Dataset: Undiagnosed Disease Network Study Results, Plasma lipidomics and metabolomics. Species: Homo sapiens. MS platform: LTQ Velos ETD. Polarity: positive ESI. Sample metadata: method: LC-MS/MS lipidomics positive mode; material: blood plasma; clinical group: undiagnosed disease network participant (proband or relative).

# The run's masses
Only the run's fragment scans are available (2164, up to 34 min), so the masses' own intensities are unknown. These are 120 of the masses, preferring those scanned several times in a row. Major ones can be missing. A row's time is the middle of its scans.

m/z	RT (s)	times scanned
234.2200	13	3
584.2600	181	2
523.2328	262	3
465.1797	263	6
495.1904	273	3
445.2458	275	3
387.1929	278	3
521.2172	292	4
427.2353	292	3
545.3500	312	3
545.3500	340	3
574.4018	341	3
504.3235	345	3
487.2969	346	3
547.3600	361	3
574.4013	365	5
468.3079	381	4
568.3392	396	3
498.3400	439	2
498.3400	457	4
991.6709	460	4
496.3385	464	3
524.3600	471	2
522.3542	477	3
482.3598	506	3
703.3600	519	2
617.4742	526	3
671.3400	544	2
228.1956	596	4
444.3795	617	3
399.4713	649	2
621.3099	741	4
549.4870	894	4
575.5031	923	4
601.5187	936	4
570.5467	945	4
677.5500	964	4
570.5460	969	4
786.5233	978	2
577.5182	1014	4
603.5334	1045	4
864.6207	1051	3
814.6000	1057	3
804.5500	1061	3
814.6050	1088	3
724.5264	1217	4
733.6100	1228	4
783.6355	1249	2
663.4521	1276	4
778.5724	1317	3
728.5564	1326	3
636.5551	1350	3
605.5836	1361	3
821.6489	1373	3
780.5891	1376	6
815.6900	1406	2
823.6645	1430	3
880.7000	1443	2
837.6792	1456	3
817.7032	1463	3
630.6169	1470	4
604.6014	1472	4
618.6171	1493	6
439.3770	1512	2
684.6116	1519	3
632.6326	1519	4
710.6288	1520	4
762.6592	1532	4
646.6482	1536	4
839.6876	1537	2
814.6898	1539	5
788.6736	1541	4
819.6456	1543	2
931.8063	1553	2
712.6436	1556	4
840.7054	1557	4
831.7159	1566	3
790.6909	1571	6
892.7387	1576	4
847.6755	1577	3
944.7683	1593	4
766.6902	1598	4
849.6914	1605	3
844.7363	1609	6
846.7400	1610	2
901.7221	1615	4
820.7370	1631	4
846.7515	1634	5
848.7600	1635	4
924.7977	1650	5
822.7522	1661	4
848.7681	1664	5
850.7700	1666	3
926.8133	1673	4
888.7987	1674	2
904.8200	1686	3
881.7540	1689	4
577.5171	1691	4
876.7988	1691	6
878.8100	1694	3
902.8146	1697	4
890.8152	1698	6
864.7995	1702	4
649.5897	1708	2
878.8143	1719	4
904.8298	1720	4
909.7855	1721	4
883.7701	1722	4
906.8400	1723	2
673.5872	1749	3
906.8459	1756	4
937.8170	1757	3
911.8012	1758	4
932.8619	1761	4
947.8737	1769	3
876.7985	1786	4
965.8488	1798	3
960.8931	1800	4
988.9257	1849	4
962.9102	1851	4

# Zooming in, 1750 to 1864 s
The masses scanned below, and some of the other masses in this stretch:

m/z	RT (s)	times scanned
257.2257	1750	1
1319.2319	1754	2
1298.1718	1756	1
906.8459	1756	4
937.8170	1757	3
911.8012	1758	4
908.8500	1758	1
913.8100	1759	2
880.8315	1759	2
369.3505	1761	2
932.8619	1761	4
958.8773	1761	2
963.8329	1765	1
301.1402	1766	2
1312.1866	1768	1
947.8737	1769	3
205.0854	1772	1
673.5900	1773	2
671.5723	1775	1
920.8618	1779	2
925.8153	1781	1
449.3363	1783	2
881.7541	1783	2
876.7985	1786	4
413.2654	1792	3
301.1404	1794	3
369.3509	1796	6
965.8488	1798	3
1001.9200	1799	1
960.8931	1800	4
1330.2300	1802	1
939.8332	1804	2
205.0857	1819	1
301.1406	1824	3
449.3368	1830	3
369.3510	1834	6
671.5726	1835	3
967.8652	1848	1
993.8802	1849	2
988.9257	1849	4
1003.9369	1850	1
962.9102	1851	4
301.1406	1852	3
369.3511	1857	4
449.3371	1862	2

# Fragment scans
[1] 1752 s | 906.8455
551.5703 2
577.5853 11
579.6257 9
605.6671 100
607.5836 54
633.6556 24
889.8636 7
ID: Best ion formula, uncertain: C57H112NO6+. This scan alone may not settle the call.

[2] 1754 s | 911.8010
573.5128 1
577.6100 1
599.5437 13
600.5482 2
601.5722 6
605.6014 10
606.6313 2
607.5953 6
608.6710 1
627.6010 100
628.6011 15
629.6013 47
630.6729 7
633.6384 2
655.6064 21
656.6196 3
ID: Composition C57H108NaO6+; not identified further. This scan alone may not settle the call.

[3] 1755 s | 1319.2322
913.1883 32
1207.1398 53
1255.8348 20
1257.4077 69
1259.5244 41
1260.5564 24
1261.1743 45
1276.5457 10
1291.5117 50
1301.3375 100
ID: Best ion formula, uncertain: C90H160NO4+. Another ion of the same compound would help confirm this.

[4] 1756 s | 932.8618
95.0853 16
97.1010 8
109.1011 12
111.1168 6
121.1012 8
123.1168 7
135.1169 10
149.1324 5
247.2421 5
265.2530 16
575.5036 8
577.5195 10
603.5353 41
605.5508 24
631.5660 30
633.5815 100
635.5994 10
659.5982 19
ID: triacylglycerol; TG 56:2; C59H110O6; [M+NH4]+.
Peaks: 659.5982 C43H79O4+ | 635.5994 C41H79O4+ | 633.5815 C41H77O4+ | 631.5660 C41H75O4+ | 605.5508 C39H73O4+ | 603.5353 C39H71O4+ | 577.5195 C37H69O4+ | 575.5036 C37H67O4+ | 265.2530 C18H33O+ | 247.2421 C18H31+ | 149.1324 C11H17+ | 135.1169 C10H15+ | 123.1168 C9H15+ | 121.1012 C9H13+ | 111.1168 C8H15+ | 109.1011 C8H13+ | 97.1010 C7H13+ | 95.0853 C7H11+

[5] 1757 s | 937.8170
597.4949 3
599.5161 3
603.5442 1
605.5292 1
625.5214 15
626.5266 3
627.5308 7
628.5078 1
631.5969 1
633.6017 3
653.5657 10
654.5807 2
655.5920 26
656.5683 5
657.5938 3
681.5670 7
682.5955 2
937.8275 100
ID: Appears at about the same time as scan 4, and the two masses fit one molecule, C59H110O6, as [M+NH4]+ there and [M+Na]+ here. That would make the ion C59H110NaO6+.

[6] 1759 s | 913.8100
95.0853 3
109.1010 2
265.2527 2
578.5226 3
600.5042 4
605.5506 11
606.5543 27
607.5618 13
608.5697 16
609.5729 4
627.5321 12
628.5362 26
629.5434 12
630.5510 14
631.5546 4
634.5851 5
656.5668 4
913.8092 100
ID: Low-mass fragments fit 109.1010 C8H13+, 95.0853 C7H11+. No formula scored well. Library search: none.

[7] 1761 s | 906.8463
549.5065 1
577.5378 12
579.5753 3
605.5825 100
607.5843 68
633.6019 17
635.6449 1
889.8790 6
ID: Composition C57H112NO6+; not identified further. This scan alone may not settle the call.

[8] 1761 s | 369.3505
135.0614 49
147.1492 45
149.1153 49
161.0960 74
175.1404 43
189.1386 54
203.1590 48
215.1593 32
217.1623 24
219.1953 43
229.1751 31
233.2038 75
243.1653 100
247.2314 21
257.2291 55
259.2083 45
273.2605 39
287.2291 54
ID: Best ion formula, uncertain: C27H45+. This scan alone may not settle the call. Much of the strong signal is not assigned to this ion.

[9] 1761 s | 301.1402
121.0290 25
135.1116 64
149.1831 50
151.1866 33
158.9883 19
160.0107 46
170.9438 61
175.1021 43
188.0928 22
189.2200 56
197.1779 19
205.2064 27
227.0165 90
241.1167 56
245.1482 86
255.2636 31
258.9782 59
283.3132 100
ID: Best ion formula, uncertain: C16H22NaO4+. This scan alone may not settle the call. Much of the strong signal is not assigned to this ion.

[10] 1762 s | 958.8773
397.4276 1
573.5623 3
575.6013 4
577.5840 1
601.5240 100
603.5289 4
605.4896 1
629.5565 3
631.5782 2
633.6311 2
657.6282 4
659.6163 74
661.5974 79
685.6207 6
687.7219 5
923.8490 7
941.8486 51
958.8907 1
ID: Composition C61H116NO6+; not identified further. Estimated probability 0.92.
Peaks: 941.8486 C61H113O6+ | 661.5974 C42H79NO4+• | 659.6163 C40H83O6+

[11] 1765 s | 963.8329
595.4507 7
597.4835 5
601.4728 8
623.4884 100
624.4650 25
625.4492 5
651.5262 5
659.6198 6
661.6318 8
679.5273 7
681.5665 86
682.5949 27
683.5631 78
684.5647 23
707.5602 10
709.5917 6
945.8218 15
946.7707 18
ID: Composition C61H112NaO6+; not identified further. This scan alone may not settle the call.

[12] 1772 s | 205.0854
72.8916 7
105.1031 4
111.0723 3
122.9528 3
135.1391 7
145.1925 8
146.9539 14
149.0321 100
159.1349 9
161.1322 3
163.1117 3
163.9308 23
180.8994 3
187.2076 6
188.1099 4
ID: Best ion formula, uncertain: C12H13O3+. This scan alone may not settle the call. Much of the strong signal is not assigned to this ion.

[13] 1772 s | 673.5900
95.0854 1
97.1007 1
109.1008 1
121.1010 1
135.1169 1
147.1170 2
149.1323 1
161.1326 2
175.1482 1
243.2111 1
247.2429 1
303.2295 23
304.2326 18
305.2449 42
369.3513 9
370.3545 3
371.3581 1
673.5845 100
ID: Low-mass fragments fit 161.1326 C12H17+, 147.1170 C11H15+. No formula scored well. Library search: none.

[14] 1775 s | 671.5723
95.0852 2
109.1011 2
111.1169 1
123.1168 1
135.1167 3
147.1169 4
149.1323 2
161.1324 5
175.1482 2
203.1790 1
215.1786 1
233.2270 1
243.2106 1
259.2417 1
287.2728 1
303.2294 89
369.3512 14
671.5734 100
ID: Tentatively the lipid CE 18:2 (C45H76O2, [M+Na]+). Estimated probability 0.58.
Peaks: 671.5734 C45H76NaO2+ (precursor) | 369.3512 C27H45+ | 303.2294 C18H32NaO2+ | 161.1324 C12H17+ | 147.1169 C11H15+

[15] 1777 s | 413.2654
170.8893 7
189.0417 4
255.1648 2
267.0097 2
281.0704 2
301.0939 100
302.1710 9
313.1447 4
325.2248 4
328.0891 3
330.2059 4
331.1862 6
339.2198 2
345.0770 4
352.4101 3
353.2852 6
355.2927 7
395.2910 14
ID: Best ion formula, uncertain: C24H38NaO4+. This scan alone may not settle the call.

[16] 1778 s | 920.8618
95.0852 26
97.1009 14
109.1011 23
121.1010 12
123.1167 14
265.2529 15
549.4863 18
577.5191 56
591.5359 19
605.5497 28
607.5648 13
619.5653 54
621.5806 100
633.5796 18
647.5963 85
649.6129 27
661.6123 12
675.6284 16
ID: [M+NH4]+ of TG 55:1, C58H110O6 (rule-based lipid annotation). Sum composition; the individual chains are not resolved.
Peaks: 675.6284 C44H83O4+ | 661.6123 C43H81O4+ | 649.6129 C42H81O4+ | 647.5963 C42H79O4+ | 633.5796 C41H77O4+ | 621.5806 C40H77O4+ | 619.5653 C40H75O4+ | 607.5648 C39H75O4+ | 605.5497 C39H73O4+ | 591.5359 C38H71O4+ | 577.5191 C37H69O4+ | 549.4863 C35H65O4+ | 265.2529 C18H33O+ | 123.1167 C9H15+ | 121.1010 C9H13+ | 109.1011 C8H13+ | 97.1009 C7H13+ | 95.0852 C7H11+

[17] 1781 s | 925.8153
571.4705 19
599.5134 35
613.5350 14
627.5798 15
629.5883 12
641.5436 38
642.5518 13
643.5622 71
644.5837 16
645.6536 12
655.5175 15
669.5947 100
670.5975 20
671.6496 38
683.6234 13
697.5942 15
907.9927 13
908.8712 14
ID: Elutes with scan 16, and together they fit one molecule, C58H110O6, as [M+NH4]+ there and [M+Na]+ here. Without that clue: Best ion formula, uncertain: C60H109O6+. This scan alone may not settle the call.

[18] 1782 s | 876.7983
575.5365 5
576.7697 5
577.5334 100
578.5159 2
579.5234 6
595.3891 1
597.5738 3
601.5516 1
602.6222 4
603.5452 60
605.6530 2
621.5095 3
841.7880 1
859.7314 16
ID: Composition C55H106NO6+; not identified further. This scan alone may not settle the call. Much of the strong signal is not assigned to this ion.

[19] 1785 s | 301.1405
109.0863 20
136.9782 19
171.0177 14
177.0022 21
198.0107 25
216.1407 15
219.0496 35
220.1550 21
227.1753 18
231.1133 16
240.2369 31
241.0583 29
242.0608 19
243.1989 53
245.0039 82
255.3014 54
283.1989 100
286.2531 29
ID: Best ion formula, uncertain: C16H22NaO4+. This scan alone may not settle the call.

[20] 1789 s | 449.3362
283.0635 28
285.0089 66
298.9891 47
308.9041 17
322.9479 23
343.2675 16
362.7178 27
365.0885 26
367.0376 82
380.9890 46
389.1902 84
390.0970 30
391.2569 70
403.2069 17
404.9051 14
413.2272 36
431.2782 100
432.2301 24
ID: Best ion formula, uncertain: C26H45N2O4+. This scan alone may not settle the call. Much of the strong signal is not assigned to this ion.

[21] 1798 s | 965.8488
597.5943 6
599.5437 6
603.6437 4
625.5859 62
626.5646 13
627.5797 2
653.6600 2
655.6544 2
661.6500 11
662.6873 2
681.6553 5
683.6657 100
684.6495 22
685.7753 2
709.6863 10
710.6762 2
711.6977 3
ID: Best ion formula, uncertain: C61H114NaO6+.
Peaks: 709.6863 C49H89O2+ | 683.6657 C45H88NaO2+ | 681.6553 C47H85O2+ | 661.6500 C44H85O3+ | 626.5646 C42H74O3+• | 603.6437 C42H83O+

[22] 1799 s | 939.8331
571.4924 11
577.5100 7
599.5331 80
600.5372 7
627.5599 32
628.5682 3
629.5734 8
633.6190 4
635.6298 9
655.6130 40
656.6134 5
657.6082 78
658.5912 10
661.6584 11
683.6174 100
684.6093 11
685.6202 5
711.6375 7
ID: Composition C61H111O6+; not identified further. This scan alone may not settle the call.

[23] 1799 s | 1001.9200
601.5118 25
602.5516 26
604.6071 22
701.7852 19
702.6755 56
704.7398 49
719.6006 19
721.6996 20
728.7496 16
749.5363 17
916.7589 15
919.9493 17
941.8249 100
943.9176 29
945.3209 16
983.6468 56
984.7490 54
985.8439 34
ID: Best ion formula, uncertain: C63H121N2O6+. Another ion of the same compound would help confirm this.

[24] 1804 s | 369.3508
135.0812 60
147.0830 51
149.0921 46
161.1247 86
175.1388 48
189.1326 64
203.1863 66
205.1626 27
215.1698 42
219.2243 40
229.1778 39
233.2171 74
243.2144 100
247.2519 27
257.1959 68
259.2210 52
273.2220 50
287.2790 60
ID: Best ion formula, uncertain: C27H45+. This scan alone may not settle the call. Much of the strong signal is not assigned to this ion.

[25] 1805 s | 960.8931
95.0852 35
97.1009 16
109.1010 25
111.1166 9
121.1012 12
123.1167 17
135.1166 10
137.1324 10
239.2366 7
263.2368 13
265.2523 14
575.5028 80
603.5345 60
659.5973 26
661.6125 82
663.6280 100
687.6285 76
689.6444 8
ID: triacylglycerol; TG 58:2; C61H114O6; [M+NH4]+. Only the total of carbons and double bonds is known.
Peaks: 689.6444 C45H85O4+ | 687.6285 C45H83O4+ | 663.6280 C43H83O4+ | 661.6125 C43H81O4+ | 659.5973 C43H79O4+ | 603.5345 C39H71O4+ | 575.5028 C37H67O4+ | 265.2523 C18H33O+ | 263.2368 C18H31O+ | 239.2366 C16H31O+ | 137.1324 C10H17+ | 135.1166 C10H15+ | 123.1167 C9H15+ | 121.1012 C9H13+ | 111.1166 C8H15+ | 109.1010 C8H13+ | 97.1009 C7H13+ | 95.0852 C7H11+

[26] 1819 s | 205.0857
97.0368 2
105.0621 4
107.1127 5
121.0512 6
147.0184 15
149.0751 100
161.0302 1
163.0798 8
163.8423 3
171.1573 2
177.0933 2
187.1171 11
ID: Best ion formula, uncertain: C12H13O3+. This scan alone may not settle the call. Much of the strong signal is not assigned to this ion.

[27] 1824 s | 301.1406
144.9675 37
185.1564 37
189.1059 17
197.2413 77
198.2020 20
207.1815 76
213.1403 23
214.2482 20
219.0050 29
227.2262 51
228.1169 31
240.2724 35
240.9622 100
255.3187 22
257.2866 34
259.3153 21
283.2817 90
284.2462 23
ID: Best ion formula, uncertain: C16H22NaO4+. This scan alone may not settle the call.

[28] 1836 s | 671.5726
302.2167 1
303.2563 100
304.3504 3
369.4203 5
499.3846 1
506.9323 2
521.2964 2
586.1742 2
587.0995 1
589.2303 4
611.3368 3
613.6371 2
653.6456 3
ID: Composition C45H76NaO2+; not identified further. This scan alone may not settle the call. Much of the strong signal is not assigned to this ion.

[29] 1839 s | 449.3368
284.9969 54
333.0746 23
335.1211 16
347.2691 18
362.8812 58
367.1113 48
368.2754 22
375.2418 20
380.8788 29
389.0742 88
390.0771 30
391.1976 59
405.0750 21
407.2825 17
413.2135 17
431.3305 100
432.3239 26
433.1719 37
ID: Best ion formula, uncertain: C26H45N2O4+. This scan alone may not settle the call. Much of the strong signal is not assigned to this ion.

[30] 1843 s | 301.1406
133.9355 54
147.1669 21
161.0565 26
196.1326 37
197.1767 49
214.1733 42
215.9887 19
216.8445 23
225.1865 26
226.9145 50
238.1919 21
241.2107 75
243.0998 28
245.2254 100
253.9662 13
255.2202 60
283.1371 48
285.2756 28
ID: Best ion formula, uncertain: C16H22NaO4+. This scan alone may not settle the call.

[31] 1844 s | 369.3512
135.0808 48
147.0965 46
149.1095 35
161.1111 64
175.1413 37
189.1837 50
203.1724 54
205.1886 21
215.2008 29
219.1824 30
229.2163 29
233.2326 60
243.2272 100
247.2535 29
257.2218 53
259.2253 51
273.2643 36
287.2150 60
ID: Best ion formula, uncertain: C27H45+. This scan alone may not settle the call. Much of the strong signal is not assigned to this ion.

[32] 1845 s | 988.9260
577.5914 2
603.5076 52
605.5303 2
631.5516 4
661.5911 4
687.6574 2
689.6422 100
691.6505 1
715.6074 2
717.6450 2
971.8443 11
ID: Best ion formula, uncertain: C63H122NO6+.
Peaks: 689.6422 C45H85O4+

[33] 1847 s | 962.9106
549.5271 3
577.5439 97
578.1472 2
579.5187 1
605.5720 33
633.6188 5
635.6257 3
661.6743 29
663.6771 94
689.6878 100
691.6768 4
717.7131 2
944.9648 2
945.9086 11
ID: Best ion formula, uncertain: C61H120NO6+. This scan alone may not settle the call.

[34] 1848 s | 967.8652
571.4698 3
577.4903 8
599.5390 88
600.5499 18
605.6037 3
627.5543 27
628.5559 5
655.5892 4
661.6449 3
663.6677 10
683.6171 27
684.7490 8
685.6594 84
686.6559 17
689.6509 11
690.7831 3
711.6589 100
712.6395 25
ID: Best ion formula, uncertain: C63H115O6+. This scan alone may not settle the call.

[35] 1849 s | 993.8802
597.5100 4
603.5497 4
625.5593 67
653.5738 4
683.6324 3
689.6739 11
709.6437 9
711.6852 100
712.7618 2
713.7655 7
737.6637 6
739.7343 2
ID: Best ion formula, uncertain: C63H118NaO6+.
Peaks: 711.6852 C45H91O5+ | 709.6437 C46H86NaO3+ | 597.5100 C36H69O6+

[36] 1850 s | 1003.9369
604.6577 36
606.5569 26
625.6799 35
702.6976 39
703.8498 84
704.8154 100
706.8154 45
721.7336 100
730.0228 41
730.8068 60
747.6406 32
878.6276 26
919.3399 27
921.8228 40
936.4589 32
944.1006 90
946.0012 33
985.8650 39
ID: Best ion formula, uncertain: C63H123N2O6+. Another ion of the same compound would help confirm this.

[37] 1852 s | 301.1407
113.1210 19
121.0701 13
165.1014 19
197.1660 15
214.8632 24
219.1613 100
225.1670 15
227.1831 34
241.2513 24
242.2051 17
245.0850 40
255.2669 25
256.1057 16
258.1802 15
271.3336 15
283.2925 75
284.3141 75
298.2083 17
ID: Best ion formula, uncertain: C16H22NaO4+. This scan alone may not settle the call.

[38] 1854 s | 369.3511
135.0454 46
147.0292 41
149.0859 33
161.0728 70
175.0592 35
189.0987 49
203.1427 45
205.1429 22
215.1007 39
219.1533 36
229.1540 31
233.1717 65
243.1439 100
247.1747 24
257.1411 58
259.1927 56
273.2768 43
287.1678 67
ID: Composition C27H45+; not identified further. This scan alone may not settle the call. Much of the strong signal is not assigned to this ion.

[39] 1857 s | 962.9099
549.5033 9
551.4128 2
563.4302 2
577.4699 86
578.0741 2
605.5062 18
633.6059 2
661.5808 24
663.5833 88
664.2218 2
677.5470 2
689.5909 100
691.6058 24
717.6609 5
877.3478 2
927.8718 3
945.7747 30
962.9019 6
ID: Best ion formula, uncertain: C61H120NO6+. Much of the strong signal is not assigned to this ion.

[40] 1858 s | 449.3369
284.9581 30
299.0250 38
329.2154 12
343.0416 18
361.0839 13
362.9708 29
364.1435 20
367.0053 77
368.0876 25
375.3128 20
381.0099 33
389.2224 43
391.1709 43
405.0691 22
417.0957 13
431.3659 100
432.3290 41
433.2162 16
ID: Best ion formula, uncertain: C26H45N2O4+. This scan alone may not settle the call. Much of the strong signal is not assigned to this ion.

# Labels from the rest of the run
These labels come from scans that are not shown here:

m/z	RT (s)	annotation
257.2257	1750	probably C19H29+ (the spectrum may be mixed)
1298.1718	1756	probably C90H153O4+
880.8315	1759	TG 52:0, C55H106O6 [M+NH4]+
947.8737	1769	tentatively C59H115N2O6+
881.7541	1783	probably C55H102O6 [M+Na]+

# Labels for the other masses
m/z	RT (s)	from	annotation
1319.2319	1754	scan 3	tentatively C90H160NO4+
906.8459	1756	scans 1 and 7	tentatively C57H112NO6+
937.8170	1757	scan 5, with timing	probably [M+Na]+ of the molecule that gives 932.8619 (TG 56:2)
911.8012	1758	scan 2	probably C57H108NaO6+
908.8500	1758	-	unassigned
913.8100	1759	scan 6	unassigned
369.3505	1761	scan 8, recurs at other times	tentatively C27H45+ (the spectrum may be mixed) (perhaps background, or a peak's tail)
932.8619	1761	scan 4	TG 56:2, C59H110O6 [M+NH4]+
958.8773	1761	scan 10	C61H116NO6+
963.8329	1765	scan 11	probably C61H112NaO6+
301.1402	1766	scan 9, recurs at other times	tentatively C16H22NaO4+ (the spectrum may be mixed) (perhaps background, or a peak's tail)
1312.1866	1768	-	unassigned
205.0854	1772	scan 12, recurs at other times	tentatively C12H13O3+ (the spectrum may be mixed) (perhaps background, or a peak's tail)
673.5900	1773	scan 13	unassigned
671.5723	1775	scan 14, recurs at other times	tentatively CE 18:2, C45H76O2 [M+Na]+ (perhaps background, or a peak's tail)
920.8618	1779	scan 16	TG 55:1, C58H110O6 [M+NH4]+
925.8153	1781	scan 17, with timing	tentatively C60H109O6+, though it may just be [M+Na]+ of the molecule that gives 920.8618 (TG 55:1)
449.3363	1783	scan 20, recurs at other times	tentatively C26H45N2O4+ (the spectrum may be mixed) (perhaps background, or a peak's tail)
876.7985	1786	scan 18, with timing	probably [M+NH4]+ of the molecule that gives 881.7541 (C55H102O6)
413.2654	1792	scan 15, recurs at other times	tentatively C24H38NaO4+ (perhaps background, or a peak's tail)
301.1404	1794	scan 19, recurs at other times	tentatively C16H22NaO4+ (perhaps background, or a peak's tail)
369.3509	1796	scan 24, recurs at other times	tentatively C27H45+ (the spectrum may be mixed) (perhaps background, or a peak's tail)
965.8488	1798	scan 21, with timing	probably [M+Na]+ of the molecule that gives 960.8931 (TG 58:2)
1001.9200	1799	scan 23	tentatively C63H121N2O6+
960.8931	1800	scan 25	TG 58:2, C61H114O6 [M+NH4]+
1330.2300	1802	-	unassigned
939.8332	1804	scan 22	probably C61H111O6+
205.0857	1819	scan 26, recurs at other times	tentatively C12H13O3+ (the spectrum may be mixed) (perhaps background, or a peak's tail)
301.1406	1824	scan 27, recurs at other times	tentatively C16H22NaO4+ (perhaps background, or a peak's tail)
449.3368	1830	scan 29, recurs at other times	tentatively C26H45N2O4+ (the spectrum may be mixed) (perhaps background, or a peak's tail)
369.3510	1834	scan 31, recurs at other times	tentatively C27H45+ (the spectrum may be mixed) (perhaps background, or a peak's tail)
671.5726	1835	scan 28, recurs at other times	probably C45H76NaO2+ (the spectrum may be mixed) (perhaps background, or a peak's tail)
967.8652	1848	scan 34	tentatively C63H115O6+
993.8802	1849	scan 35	tentatively C63H118NaO6+
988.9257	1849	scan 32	tentatively C63H122NO6+
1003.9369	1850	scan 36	tentatively C63H123N2O6+
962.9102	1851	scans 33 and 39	tentatively C61H120NO6+
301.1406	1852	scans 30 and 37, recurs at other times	tentatively C16H22NaO4+ (perhaps background, or a peak's tail)
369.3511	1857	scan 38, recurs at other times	probably C27H45+ (the spectrum may be mixed) (perhaps background, or a peak's tail)
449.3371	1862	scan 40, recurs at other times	tentatively C26H45N2O4+ (the spectrum may be mixed) (perhaps background, or a peak's tail)

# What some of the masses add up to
- At 1761 s, 2 masses probably come from one molecule, TG 56:2 (C59H110O6): 932.8619 [M+NH4]+ and 937.8170 [M+Na]+.
- At 1783 s, 2 masses probably come from one molecule, C55H102O6: 881.7541 [M+Na]+ and 876.7985 [M+NH4]+.
- At 1800 s, 2 masses probably come from one molecule, TG 58:2 (C61H114O6): 960.8931 [M+NH4]+ and 965.8488 [M+Na]+.